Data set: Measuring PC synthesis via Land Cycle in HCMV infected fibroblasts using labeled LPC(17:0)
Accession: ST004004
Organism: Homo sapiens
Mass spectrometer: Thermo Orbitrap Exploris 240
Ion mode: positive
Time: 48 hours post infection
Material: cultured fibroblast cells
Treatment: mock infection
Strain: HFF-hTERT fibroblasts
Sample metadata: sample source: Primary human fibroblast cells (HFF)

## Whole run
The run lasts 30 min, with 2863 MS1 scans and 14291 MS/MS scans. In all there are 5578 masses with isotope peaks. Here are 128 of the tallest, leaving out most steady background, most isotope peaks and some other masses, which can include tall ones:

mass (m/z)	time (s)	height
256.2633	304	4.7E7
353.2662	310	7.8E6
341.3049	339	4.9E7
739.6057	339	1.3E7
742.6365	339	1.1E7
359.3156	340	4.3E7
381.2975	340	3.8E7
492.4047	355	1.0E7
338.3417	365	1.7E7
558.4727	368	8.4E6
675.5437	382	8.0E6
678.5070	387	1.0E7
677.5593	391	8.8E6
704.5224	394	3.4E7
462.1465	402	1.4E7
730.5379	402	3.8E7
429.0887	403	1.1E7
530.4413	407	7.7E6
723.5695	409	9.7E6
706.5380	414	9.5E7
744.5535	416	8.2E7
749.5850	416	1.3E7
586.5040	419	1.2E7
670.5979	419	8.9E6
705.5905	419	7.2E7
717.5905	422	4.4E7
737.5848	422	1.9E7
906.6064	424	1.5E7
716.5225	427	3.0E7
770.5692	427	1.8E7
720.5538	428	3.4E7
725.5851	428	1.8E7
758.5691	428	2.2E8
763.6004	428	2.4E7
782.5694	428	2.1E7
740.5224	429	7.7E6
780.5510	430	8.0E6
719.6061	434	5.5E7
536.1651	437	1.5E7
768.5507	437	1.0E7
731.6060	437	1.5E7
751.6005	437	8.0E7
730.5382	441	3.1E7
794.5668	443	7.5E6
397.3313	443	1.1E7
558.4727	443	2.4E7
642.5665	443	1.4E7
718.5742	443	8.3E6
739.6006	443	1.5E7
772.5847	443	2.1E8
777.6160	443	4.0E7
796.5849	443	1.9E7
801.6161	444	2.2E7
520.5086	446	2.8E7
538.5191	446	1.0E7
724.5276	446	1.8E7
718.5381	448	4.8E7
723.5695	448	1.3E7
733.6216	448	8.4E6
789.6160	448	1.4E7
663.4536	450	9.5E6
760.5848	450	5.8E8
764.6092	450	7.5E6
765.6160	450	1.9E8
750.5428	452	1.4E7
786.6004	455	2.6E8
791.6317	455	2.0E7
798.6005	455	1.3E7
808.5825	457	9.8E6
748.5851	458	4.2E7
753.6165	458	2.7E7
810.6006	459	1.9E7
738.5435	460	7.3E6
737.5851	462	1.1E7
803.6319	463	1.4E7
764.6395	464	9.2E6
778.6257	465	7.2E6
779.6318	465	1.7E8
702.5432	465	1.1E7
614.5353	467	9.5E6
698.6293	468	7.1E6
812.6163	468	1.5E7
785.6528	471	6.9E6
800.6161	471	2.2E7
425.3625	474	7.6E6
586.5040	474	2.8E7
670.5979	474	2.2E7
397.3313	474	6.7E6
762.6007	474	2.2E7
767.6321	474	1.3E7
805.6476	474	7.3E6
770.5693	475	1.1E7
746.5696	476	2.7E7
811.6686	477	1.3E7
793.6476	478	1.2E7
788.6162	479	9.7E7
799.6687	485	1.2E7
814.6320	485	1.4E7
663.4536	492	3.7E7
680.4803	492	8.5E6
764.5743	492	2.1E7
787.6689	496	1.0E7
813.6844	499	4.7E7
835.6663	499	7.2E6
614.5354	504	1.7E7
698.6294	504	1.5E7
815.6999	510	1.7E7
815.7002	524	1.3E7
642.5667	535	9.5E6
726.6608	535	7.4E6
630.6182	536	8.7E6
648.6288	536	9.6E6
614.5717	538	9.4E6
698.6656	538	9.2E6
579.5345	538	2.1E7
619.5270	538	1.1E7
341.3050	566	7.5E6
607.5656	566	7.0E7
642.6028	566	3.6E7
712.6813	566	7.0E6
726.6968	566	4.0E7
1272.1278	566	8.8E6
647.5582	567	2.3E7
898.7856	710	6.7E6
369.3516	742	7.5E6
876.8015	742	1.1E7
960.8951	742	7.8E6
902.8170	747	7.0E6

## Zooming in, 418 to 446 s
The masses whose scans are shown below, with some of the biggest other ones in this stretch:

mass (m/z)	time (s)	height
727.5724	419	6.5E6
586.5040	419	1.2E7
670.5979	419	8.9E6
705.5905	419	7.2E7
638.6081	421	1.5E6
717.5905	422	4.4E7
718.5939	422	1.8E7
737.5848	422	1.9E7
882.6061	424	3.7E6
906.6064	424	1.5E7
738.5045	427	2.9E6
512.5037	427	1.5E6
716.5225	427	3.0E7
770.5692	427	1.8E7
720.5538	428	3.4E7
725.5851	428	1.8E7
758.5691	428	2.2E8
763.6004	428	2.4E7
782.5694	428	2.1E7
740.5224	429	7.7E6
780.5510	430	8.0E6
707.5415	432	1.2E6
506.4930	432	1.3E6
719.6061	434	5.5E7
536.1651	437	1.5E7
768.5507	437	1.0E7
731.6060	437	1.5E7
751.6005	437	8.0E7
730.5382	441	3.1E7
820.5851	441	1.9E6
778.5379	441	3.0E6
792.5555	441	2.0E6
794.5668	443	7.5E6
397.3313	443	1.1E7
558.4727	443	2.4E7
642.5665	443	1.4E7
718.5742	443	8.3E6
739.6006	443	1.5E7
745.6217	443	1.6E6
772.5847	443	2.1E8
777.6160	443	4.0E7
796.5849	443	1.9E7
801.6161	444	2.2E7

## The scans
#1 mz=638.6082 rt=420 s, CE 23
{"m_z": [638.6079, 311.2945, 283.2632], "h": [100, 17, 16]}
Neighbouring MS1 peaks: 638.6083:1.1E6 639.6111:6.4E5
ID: Assigned product ions: 311.2945 C20H39O2+, 283.2632 C18H35O2+. Composition C40H80NO4+; not identified further. Estimated probability 0.95.

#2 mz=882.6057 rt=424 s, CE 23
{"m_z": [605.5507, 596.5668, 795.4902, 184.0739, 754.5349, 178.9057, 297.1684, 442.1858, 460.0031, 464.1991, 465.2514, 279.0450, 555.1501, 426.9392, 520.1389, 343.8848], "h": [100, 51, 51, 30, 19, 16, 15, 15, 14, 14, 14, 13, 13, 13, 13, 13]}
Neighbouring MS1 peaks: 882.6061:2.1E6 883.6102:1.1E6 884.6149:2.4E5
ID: Composition C45H89NO13P+; not identified further. Another ion of the same compound would help confirm this. Estimated probability 0.95.

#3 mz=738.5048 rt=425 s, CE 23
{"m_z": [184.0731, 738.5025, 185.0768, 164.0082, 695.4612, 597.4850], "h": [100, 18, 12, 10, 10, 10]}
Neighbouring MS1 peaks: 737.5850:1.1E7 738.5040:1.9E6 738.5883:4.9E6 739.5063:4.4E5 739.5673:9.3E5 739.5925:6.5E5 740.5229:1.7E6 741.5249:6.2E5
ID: Composition C39H74NNaO8P+; not identified further. Estimated probability 0.98. Likely class: Glycerophospholipids. Another ion of the same compound would help confirm this.

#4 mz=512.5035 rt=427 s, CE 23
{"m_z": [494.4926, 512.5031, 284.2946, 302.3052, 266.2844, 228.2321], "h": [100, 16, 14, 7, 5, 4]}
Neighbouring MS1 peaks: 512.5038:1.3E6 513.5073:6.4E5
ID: Fragments: 494.4926 C32H64NO2+, 302.3052 C18H40NO2+, 284.2946 C18H38NO+, 266.2844 C18H36N+, 228.2321 C14H30NO+. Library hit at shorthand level: Cer 32:0;O2 | C32H65NO3 | [M+H]+.

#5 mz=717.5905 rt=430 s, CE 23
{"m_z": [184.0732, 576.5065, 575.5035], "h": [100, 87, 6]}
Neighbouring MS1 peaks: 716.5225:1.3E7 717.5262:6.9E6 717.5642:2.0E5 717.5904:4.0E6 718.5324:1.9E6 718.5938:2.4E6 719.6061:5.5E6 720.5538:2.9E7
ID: Likely formula C40H81N2O6P ([M+H]+, ion C40H82N2O6P+). Estimated probability 1.00. Likely class: Sphingolipids.

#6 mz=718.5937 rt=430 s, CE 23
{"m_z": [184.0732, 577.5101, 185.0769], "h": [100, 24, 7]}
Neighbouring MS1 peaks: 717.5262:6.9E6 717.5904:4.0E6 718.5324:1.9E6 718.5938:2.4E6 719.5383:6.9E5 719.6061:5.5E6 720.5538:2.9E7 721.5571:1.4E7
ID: Lipid SM 35:1;O2 (C40H81N2O6P, [M+H]+); chains and positions are not fixed. The selected precursor is its M+1 isotope peak. Estimated probability 0.93.

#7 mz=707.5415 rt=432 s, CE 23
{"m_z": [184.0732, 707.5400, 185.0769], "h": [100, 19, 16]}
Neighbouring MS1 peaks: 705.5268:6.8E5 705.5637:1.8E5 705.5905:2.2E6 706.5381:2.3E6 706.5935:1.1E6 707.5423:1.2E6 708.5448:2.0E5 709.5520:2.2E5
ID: Likely the lipid PC 30:0 (C38H76NO8P, [M+H]+). The selected precursor is its M+1 isotope peak. Estimated probability 0.90.

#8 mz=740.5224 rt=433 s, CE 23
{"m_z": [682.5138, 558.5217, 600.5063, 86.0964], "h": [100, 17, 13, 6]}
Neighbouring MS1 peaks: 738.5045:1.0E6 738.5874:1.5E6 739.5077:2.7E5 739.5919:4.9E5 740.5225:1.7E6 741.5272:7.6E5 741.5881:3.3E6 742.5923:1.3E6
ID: Ion formula probably C41H75NO8P+. The call may need more than this one scan.

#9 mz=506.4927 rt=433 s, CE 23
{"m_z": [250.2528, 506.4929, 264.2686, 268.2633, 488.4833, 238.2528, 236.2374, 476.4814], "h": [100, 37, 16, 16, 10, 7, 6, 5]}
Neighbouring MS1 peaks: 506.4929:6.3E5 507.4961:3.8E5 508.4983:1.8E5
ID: Assigned ions: 488.4833 C33H62NO+, 268.2633 C17H34NO+, 264.2686 C18H34N+, 250.2528 C17H32N+. Composition C33H64NO2+; not identified further. Estimated probability 1.00. Likely class: Sphingolipids.

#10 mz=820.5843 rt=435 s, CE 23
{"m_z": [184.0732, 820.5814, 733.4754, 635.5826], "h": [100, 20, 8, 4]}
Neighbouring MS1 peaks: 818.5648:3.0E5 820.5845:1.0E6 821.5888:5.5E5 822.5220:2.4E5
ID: Composition C47H83NO8P+; not identified further. Estimated probability 0.93. Likely class: Glycerophospholipids.

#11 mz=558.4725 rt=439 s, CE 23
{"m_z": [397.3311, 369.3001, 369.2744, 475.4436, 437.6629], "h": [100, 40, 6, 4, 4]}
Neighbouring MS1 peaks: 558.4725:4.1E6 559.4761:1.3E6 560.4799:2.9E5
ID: Ion formula probably C32H64NO6+.

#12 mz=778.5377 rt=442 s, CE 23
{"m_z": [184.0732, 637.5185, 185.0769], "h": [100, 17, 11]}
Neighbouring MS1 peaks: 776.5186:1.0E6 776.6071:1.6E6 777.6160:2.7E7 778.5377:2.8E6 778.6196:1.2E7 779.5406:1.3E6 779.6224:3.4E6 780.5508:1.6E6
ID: Assigned ions: 637.5185 C42H69O4+, 184.0732 C5H15NO4P+. Composition C44H77NO8P+; not identified further. Estimated probability 0.99. Likely class: Glycerophospholipids.

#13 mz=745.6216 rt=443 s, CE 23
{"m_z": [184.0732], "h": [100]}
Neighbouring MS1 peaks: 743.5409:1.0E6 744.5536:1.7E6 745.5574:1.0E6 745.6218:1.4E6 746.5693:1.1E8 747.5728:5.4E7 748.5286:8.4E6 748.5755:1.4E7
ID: Likely formula C42H85N2O6P ([M+H]+, ion C42H86N2O6P+). A better scan would help confirm this. Estimated probability 0.93.

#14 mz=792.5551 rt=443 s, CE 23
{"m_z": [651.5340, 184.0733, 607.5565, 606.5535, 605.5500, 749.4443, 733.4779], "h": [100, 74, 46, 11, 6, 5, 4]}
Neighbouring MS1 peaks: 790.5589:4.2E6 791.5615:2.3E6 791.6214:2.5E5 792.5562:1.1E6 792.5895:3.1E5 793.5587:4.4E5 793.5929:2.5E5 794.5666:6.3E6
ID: Composition C45H79NO8P+; not identified further. Estimated probability 0.90. Likely class: Glycerophospholipids. A better scan would help confirm this.

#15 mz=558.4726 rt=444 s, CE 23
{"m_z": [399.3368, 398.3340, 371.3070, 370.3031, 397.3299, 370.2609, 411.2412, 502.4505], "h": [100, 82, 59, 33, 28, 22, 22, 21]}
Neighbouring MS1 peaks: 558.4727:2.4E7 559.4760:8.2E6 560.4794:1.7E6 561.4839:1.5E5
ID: Ion formula probably C32H64NO6+. Some main peaks are unassigned, so the spectrum may be mixed.

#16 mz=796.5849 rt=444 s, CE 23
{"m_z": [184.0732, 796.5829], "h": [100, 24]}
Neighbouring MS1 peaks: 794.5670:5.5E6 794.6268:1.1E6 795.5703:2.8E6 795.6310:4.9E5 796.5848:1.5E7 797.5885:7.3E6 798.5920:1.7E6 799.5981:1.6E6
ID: Likely formula C45H82NO8P ([M+H]+, ion C45H83NO8P+). Estimated probability 0.99. Likely class: Glycerophospholipids.

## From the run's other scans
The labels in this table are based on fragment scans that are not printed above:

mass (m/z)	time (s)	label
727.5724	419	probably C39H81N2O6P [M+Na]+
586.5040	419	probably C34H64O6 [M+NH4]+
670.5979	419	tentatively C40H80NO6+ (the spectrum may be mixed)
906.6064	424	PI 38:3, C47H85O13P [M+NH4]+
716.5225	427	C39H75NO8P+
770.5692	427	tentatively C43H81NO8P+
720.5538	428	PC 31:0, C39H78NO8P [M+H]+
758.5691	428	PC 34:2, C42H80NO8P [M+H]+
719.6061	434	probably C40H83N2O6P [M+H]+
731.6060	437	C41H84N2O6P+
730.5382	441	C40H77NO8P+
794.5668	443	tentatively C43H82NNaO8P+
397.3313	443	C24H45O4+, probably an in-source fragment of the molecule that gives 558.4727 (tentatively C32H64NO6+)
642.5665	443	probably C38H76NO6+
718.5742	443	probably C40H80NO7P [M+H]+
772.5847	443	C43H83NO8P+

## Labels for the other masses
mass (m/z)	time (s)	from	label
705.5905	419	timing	probably [M+H]+ of the molecule that gives 727.5724 (C39H81N2O6P)
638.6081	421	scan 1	C40H80NO4+
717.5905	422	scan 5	probably C40H81N2O6P [M+H]+
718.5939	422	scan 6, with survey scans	probably an isotope peak of 717.5905
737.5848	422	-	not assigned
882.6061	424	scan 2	probably C45H89NO13P+
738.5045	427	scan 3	probably C39H74NNaO8P+
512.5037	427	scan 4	putatively Cer 32:0;O2, C32H65NO3 [M+H]+
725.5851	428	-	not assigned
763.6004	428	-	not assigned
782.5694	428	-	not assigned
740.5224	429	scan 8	tentatively C41H75NO8P+
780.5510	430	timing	probably [M+Na]+ of the molecule that gives 758.5691 (PC 34:2)
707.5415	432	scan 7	perhaps an isotope peak of C38H77NO8P+
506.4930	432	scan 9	C33H64NO2+
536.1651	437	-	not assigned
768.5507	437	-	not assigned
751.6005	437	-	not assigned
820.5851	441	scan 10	C47H83NO8P+
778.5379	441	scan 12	C44H77NO8P+
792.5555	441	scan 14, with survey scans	probably an isotope peak of 790.5591, and not the ion that its scan alone suggests
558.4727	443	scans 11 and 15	tentatively C32H64NO6+
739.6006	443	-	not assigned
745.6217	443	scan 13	probably C42H85N2O6P [M+H]+
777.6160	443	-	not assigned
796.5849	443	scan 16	probably C45H82NO8P [M+H]+
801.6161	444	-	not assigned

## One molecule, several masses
- At 419 s, 2 masses probably come from one molecule, C39H81N2O6P: 727.5724 [M+Na]+ and 705.5905 [M+H]+.
- At 428 s, 2 masses probably come from one molecule, PC 34:2 (C42H80NO8P): 758.5691 [M+H]+ and 780.5510 [M+Na]+.